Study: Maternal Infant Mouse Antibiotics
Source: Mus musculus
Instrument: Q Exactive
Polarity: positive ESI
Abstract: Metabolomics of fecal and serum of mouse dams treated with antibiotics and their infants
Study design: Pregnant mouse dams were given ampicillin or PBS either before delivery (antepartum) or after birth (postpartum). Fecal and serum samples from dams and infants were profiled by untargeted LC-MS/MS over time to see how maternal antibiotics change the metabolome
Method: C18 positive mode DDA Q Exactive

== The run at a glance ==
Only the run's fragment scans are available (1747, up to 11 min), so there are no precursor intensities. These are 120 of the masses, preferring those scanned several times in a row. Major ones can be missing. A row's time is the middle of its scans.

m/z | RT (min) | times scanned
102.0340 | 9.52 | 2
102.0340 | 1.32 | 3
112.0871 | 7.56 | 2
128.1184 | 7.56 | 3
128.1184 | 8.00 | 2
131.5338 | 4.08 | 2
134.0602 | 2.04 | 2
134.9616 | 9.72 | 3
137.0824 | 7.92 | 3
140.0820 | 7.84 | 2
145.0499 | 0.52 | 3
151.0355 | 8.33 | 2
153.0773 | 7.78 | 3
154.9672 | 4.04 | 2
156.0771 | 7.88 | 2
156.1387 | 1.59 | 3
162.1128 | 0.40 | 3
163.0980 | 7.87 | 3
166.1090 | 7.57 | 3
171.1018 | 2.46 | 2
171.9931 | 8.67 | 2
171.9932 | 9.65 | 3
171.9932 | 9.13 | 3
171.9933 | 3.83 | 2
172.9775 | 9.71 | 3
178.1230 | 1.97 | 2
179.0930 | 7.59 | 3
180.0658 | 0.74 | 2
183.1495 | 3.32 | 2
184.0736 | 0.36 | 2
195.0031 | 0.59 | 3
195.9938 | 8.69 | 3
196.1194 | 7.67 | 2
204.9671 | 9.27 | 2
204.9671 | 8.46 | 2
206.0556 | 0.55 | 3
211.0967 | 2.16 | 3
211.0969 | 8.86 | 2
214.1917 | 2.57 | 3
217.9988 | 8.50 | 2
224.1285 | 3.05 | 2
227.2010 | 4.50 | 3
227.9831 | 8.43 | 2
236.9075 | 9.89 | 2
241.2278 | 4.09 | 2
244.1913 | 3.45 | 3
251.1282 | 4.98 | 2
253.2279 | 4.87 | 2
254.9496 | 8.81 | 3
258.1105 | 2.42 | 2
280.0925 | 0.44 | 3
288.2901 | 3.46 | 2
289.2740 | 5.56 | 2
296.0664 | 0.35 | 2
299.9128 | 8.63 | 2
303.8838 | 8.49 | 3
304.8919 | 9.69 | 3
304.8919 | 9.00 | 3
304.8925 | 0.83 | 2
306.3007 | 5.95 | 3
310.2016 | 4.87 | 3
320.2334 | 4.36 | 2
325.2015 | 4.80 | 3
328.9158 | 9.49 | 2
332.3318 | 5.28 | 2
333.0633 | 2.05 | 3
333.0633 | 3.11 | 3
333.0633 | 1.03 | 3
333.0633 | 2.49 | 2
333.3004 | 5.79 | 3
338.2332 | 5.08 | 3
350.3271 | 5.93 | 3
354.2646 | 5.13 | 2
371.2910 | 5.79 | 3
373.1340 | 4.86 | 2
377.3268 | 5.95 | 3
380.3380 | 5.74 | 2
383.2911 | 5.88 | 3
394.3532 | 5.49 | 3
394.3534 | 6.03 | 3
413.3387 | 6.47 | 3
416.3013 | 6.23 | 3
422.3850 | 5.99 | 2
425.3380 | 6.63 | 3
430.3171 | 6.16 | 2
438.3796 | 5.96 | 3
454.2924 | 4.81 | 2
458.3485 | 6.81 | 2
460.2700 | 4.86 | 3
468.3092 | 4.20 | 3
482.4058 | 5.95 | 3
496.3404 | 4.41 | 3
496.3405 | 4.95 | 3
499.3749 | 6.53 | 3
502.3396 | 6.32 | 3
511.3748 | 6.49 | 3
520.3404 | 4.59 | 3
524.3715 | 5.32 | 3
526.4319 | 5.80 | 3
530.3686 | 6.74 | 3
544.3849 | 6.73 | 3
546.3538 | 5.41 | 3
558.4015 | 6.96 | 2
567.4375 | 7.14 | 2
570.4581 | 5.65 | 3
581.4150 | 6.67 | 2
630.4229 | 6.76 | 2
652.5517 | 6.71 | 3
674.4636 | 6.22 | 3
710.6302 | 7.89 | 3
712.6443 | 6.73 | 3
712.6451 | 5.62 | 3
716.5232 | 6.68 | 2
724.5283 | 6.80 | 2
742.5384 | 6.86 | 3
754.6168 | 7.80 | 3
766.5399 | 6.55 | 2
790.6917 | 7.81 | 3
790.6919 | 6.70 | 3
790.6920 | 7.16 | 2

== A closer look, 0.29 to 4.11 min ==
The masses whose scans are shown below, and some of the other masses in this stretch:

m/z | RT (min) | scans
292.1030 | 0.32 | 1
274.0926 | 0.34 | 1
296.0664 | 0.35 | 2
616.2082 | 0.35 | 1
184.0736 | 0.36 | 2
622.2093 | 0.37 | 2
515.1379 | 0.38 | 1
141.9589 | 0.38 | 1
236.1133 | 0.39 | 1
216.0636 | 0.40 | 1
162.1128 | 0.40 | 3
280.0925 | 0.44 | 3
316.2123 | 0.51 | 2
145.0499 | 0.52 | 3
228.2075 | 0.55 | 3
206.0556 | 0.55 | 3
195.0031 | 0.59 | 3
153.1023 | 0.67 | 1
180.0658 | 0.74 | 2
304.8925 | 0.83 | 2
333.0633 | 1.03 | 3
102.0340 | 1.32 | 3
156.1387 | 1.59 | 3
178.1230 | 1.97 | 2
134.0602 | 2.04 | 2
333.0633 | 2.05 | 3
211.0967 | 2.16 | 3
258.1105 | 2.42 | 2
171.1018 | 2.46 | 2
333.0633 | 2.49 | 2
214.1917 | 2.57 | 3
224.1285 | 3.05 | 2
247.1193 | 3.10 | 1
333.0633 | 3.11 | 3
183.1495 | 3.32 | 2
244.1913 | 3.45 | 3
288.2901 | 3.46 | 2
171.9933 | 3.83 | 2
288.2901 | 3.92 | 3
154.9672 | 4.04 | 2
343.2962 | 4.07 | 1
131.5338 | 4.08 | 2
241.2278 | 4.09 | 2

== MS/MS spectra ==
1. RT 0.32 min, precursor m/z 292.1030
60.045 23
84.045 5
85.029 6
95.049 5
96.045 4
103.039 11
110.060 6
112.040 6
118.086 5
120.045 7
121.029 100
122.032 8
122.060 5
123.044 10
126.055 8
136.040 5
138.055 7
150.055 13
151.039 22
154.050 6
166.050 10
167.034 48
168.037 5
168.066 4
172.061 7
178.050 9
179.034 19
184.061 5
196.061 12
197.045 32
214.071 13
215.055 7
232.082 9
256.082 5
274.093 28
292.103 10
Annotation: The ion is C11H18NO8+.
Annotated peaks:
  m/z 60.045 C2H6NO+
  m/z 84.045 C4H6NO+
  m/z 85.029 C4H5O2+
  m/z 95.049 C6H7O+
  m/z 96.045 C5H6NO+
  m/z 103.039 C4H7O3+
  m/z 110.060 C6H8NO+
  m/z 112.040 C5H6NO2+
  m/z 118.086 C5H12NO2+
  m/z 120.045 C7H6NO+
  m/z 121.029 C7H5O2+
  m/z 122.060 C7H8NO+
  m/z 123.044 C7H7O2+
  m/z 126.055 C6H8NO2+
  m/z 136.040 C7H6NO2+
  m/z 138.055 C7H8NO2+
  m/z 150.055 C8H8NO2+
  m/z 151.039 C8H7O3+
  m/z 154.050 C7H8NO3+
  m/z 166.050 C8H8NO3+
  m/z 167.034 C8H7O4+
  m/z 168.066 C8H10NO3+
  m/z 172.061 C7H10NO4+
  m/z 178.050 C9H8NO3+
  m/z 179.034 C9H7O4+
  m/z 184.061 C8H10NO4+
  m/z 196.061 C9H10NO4+
  m/z 197.045 C9H9O5+
  m/z 214.071 C9H12NO5+
  m/z 215.055 C9H11O6+
  m/z 232.082 C9H14NO6+
  m/z 256.082 C11H14NO6+
  m/z 274.093 C11H16NO7+
  m/z 292.103 C11H18NO8+ (precursor)

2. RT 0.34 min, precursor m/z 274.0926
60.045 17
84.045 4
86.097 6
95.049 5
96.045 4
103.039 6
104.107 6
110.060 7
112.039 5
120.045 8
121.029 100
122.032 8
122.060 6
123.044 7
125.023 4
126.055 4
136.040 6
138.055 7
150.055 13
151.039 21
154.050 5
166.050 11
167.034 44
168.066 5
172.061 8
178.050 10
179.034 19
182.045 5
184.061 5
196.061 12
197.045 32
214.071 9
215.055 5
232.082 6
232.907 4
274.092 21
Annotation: The ion is C11H16NO7+.
Annotated peaks:
  m/z 60.045 C2H6NO+
  m/z 84.045 C4H6NO+
  m/z 86.097 C5H12N+
  m/z 95.049 C6H7O+
  m/z 96.045 C5H6NO+
  m/z 103.039 C4H7O3+
  m/z 110.060 C6H8NO+
  m/z 112.039 C5H6NO2+
  m/z 120.045 C7H6NO+
  m/z 121.029 C7H5O2+
  m/z 122.060 C7H8NO+
  m/z 123.044 C7H7O2+
  m/z 125.023 C6H5O3+
  m/z 126.055 C6H8NO2+
  m/z 136.040 C7H6NO2+
  m/z 138.055 C7H8NO2+
  m/z 150.055 C8H8NO2+
  m/z 151.039 C8H7O3+
  m/z 154.050 C7H8NO3+
  m/z 166.050 C8H8NO3+
  m/z 167.034 C8H7O4+
  m/z 168.066 C8H10NO3+
  m/z 172.061 C7H10NO4+
  m/z 178.050 C9H8NO3+
  m/z 179.034 C9H7O4+
  m/z 182.045 C8H8NO4+
  m/z 184.061 C8H10NO4+
  m/z 196.061 C9H10NO4+
  m/z 197.045 C9H9O5+
  m/z 214.071 C9H12NO5+
  m/z 215.055 C9H11O6+
  m/z 232.082 C9H14NO6+
  m/z 274.092 C11H16NO7+ (precursor)

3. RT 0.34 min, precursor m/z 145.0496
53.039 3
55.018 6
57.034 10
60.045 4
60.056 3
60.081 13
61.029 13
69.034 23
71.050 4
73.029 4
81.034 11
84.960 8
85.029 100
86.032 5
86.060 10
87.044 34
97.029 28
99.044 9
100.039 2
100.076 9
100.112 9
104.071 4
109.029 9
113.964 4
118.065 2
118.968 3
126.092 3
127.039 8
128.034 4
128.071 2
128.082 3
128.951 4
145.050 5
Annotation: The ion is C6H9O4+.
Annotated peaks:
  m/z 55.018 C3H3O+
  m/z 57.034 C3H5O+
  m/z 61.029 C2H5O2+
  m/z 69.034 C4H5O+
  m/z 81.034 C5H5O+
  m/z 85.029 C4H5O2+
  m/z 87.044 C4H7O2+
  m/z 97.029 C5H5O2+
  m/z 99.044 C5H7O2+
  m/z 109.029 C6H5O2+
  m/z 127.039 C6H7O3+
  m/z 145.050 C6H9O4+ (precursor)

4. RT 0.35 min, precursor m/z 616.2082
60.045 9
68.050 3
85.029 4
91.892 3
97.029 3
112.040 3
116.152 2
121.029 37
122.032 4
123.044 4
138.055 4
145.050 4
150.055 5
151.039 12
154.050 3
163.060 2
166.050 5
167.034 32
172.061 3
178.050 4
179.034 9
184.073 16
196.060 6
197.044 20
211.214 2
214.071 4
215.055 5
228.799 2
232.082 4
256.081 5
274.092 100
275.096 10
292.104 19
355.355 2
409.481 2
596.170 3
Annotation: Tentatively CC(=O)NC1C(O)CC(OC2C(O)C(CO)OC(OC3C(O)C(O)OC(CO)C3O)C2O)(C(=O)O)OC1C(O)C(O)CO or a related isomer (C23H39NO19, [M+H-H2O]+).
Annotated peaks:
  m/z 60.045 C2H6NO+
  m/z 121.029 C7H5O2+
  m/z 145.050 C6H9O4+
  m/z 150.055 C8H8NO2+
  m/z 151.039 C8H7O3+
  m/z 166.050 C8H8NO3+
  m/z 167.034 C8H7O4+
  m/z 179.034 C9H7O4+
  m/z 196.060 C9H10NO4+
  m/z 197.044 C9H9O5+
  m/z 214.071 C9H12NO5+
  m/z 215.055 C9H11O6+
  m/z 232.082 C9H14NO6+
  m/z 256.081 C11H14NO6+
  m/z 274.092 C11H16NO7+
  m/z 292.104 C11H18NO8+

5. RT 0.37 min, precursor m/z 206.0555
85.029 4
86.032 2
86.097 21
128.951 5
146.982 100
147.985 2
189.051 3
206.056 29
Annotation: Likely Phosphocholine, C[N+](C)(C)CCOP(=O)([O-])O (C5H14NO4P, [M+Na]+). Class: Organic phosphoric acids and derivatives.
Ranked candidates for C5H14NO4P [M+Na]+:
  Phosphocholine, C[N+](C)(C)CCOP(=O)([O-])O: 0.88
  other: 0.12
Annotated peaks:
  m/z 86.097 C5H12N+
  m/z 146.982 C2H5NaO4P+
  m/z 206.056 C5H14NNaO4P+ (precursor)

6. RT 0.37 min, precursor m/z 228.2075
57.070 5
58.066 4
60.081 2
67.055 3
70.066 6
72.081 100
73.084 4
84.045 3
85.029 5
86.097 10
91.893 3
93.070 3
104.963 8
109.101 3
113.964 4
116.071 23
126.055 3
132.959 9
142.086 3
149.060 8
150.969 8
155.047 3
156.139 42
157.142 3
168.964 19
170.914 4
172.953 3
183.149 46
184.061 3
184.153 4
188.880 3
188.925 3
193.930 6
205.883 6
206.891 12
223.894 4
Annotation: Ion formula probably C12H26N3O+. A better scan would help confirm this.
Annotated peaks:
  m/z 57.070 C4H9+
  m/z 58.066 C3H8N+
  m/z 70.066 C4H8N+
  m/z 72.081 C4H10N+
  m/z 86.097 C5H12N+
  m/z 156.139 C9H18NO+
  m/z 183.149 C10H19N2O+

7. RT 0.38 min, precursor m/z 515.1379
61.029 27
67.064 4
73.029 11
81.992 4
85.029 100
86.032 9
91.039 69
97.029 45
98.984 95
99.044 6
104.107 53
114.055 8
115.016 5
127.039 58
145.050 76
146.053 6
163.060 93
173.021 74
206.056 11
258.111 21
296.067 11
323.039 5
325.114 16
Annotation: Low-mass fragments fit 163.060 C6H11O5+, 145.050 C6H9O4+, 127.039 C6H7O3+, 114.055 C5H8NO2+, 104.107 C5H14NO+, 99.044 C5H7O2+, 97.029 C5H5O2+, 91.039 C3H7O3+, 85.029 C4H5O2+, 73.029 C3H5O2+, 61.029 C2H5O2+. Possible markers: 163.060 (hexose oxonium), 104.107 (choline). Formula: undetermined. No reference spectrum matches.

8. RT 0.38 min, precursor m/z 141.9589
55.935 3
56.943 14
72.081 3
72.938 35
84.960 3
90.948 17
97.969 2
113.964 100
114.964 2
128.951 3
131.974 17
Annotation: Likely inorganic or metal-containing ion.

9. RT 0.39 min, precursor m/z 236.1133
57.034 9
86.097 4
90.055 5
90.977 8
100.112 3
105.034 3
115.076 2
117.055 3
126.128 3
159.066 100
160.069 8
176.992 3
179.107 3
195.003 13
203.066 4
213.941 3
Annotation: Tentatively triacetin, CC(=O)OCC(COC(C)=O)OC(C)=O (C9H14O6, [M+NH4]+).
Ranked candidates for C9H14O6 [M+NH4]+:
  triacetin, CC(=O)OCC(COC(C)=O)OC(C)=O: 0.63
  other: 0.37
Annotated peaks:
  m/z 57.034 C3H5O+
  m/z 159.066 C7H11O4+

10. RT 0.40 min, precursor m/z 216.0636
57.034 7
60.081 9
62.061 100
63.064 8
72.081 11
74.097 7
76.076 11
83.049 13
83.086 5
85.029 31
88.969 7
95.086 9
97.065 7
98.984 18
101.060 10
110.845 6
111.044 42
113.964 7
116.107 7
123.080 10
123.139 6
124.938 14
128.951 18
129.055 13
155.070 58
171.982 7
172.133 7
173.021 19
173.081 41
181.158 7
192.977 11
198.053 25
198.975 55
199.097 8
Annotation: Likely glycerol-3-phosphoethanolamine, NCCOP(=O)(O)OCC(O)CO (C5H14NO6P, [M+H]+). A better scan would help confirm this.
Ranked candidates for C5H14NO6P [M+H]+:
  glycerol-3-phosphoethanolamine, NCCOP(=O)(O)OCC(O)CO: 0.82
  other: 0.18
Annotated peaks:
  m/z 57.034 C3H5O+
  m/z 60.081 C3H10N+
  m/z 62.061 C2H8NO+
  m/z 72.081 C4H10N+
  m/z 74.097 C4H12N+
  m/z 76.076 C3H10NO+
  m/z 83.049 C5H7O+
  m/z 85.029 C4H5O2+
  m/z 98.984 H4O4P+
  m/z 101.060 C5H9O2+
  m/z 173.021 C3H10O6P+
  m/z 198.053 C5H13NO5P+

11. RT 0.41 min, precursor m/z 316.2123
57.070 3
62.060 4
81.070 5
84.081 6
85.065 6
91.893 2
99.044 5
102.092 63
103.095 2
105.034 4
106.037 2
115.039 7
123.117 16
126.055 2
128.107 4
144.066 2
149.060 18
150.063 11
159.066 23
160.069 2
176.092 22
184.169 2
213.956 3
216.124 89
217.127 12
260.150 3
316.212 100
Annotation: Tentatively COC(=O)CCC(=O)OCCN1C(C)(C)CC(O)CC1(C)C (C16H29NO5, [M+H]+).
Ranked candidates for C16H29NO5 [M+H]+:
  COC(=O)CCC(=O)OCCN1C(C)(C)CC(O)CC1(C)C: 0.53
  C=C(CC(=O)OC)OOCCN1C(C)(C)CC(O)CC1(C)C: 0.06
  COC(=O)CCC(=O)OCCN1C(C)(C)CCC(O)C1(C)C: 0.03
  other: 0.38
Annotated peaks:
  m/z 62.060 C2H8NO+
  m/z 81.070 C6H9+
  m/z 84.081 C5H10N+
  m/z 85.065 C5H9O+
  m/z 99.044 C5H7O2+
  m/z 102.092 C5H12NO+
  m/z 105.034 C7H5O+
  m/z 115.039 C5H7O3+
  m/z 123.117 C9H15+
  m/z 149.060 C9H9O2+
  m/z 159.066 C7H11O4+
  m/z 176.092 C7H14NO4+
  m/z 216.124 C10H18NO4+
  m/z 316.212 C16H30NO5+ (precursor)

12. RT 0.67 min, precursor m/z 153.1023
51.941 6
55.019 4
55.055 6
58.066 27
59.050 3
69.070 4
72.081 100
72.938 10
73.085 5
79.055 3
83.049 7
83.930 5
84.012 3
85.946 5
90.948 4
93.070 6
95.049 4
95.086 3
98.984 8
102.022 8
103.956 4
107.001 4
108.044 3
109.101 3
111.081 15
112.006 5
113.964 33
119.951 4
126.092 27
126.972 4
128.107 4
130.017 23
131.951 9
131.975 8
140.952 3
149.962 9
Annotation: Tentatively Levetiracetam, CCC(C(N)=O)N1CCCC1=O (C8H14N2O2, [M+H-H2O]+).
Ranked candidates for C8H14N2O2 [M+H-H2O]+:
  Levetiracetam, CCC(C(N)=O)N1CCCC1=O: 0.54
  other: 0.46
Annotated peaks:
  m/z 55.019 C3H3O+
  m/z 55.055 C4H7+
  m/z 58.066 C3H8N+
  m/z 72.081 C4H10N+
  m/z 83.049 C5H7O+
  m/z 93.070 C7H9+
  m/z 111.081 C7H11O+
  m/z 126.092 C7H12NO+

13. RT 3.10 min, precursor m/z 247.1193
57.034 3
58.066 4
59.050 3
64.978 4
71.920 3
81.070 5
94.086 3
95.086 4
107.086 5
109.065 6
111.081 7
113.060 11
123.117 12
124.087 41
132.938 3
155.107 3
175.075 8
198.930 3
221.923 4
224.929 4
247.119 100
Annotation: Ion formula probably C12H15N4O2+.
Annotated peaks:
  m/z 57.034 C3H5O+
  m/z 58.066 C3H8N+
  m/z 59.050 C3H7O+
  m/z 81.070 C6H9+
  m/z 95.086 C7H11+
  m/z 107.086 C8H11+
  m/z 109.065 C7H9O+
  m/z 111.081 C7H11O+
  m/z 113.060 C6H9O2+
  m/z 123.117 C9H15+
  m/z 124.087 C6H10N3+
  m/z 175.075 C9H9N3O+•
  m/z 247.119 C12H15N4O2+ (precursor)

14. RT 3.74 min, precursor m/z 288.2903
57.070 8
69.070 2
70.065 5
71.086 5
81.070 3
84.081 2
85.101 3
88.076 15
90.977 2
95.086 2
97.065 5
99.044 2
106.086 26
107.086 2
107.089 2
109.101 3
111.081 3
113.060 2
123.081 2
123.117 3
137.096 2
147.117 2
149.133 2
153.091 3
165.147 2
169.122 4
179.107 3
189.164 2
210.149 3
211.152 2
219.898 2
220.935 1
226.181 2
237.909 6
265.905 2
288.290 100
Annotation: Ion formula probably C17H38NO2+.
Annotated peaks:
  m/z 57.070 C4H9+
  m/z 69.070 C5H9+
  m/z 70.065 C4H8N+
  m/z 71.086 C5H11+
  m/z 81.070 C6H9+
  m/z 84.081 C5H10N+
  m/z 85.101 C6H13+
  m/z 88.076 C4H10NO+
  m/z 95.086 C7H11+
  m/z 97.065 C6H9O+
  m/z 106.086 C4H12NO2+
  m/z 107.086 C8H11+
  m/z 109.101 C8H13+
  m/z 111.081 C7H11O+
  m/z 123.117 C9H15+
  m/z 149.133 C11H17+
  m/z 288.290 C17H38NO2+ (precursor)

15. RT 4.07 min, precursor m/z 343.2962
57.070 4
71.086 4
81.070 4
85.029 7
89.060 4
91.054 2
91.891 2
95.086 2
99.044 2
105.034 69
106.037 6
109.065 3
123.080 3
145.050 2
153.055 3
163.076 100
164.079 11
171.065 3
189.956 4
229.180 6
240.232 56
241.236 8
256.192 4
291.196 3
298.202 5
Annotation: The ion is C19H39N2O3+.
Annotated peaks:
  m/z 71.086 C5H11+
  m/z 85.029 C4H5O2+
  m/z 105.034 C7H5O+
  m/z 163.076 C10H11O2+
  m/z 229.180 C13H25O3+
  m/z 240.232 C15H30NO+
  m/z 256.192 C14H26NO3+

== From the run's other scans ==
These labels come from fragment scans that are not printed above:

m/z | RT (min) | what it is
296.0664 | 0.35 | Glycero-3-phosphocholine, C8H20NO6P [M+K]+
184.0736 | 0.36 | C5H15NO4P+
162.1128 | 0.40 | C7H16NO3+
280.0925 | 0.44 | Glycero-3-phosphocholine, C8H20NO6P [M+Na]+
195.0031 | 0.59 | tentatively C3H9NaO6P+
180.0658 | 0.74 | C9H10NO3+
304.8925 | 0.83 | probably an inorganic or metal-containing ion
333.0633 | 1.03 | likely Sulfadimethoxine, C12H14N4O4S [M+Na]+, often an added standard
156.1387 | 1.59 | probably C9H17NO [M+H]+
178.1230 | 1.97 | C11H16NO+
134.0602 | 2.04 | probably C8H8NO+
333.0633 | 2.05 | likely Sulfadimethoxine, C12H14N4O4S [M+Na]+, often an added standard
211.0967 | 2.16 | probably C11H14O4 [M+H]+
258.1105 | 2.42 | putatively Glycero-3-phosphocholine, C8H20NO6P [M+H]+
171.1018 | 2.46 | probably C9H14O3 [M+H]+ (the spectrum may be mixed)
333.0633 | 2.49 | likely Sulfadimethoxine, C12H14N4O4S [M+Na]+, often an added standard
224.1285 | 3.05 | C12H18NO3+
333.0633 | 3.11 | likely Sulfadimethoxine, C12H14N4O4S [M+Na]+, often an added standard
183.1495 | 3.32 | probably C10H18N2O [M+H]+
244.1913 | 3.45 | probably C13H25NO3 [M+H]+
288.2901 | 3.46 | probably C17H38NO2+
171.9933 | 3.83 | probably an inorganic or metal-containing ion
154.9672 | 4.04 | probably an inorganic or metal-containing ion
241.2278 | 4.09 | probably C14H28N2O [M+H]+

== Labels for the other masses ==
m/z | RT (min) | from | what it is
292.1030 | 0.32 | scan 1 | C11H18NO8+
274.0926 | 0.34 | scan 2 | C11H16NO7+
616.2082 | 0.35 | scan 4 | tentatively CC(=O)NC1C(O)CC(OC2C(O)C(CO)OC(OC3C(O)C(O)OC(CO)C3O)C2O)(C(=O)O)OC1C(O)C(O)CO or an isomer, C23H39NO19 [M+H-H2O]+
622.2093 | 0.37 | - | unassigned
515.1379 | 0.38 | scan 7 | unassigned
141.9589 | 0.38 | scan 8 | probably an inorganic or metal-containing ion
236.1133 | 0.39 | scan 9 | tentatively triacetin, C9H14O6 [M+NH4]+
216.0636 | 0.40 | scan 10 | likely glycerol-3-phosphoethanolamine, C5H14NO6P [M+H]+
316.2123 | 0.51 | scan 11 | tentatively COC(=O)CCC(=O)OCCN1C(C)(C)CC(O)CC1(C)C, C16H29NO5 [M+H]+, usually a lab contaminant
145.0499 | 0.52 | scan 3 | C6H9O4+
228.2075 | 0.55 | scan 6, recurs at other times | tentatively C12H26N3O+ (perhaps background, or a peak's tail)
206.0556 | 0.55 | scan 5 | likely Phosphocholine, C5H14NO4P [M+Na]+
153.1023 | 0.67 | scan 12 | tentatively Levetiracetam, C8H14N2O2 [M+H-H2O]+
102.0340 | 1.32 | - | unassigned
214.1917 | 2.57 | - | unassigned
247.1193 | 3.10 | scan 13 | tentatively C12H15N4O2+
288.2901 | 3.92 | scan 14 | tentatively C17H38NO2+
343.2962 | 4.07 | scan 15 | C19H39N2O3+
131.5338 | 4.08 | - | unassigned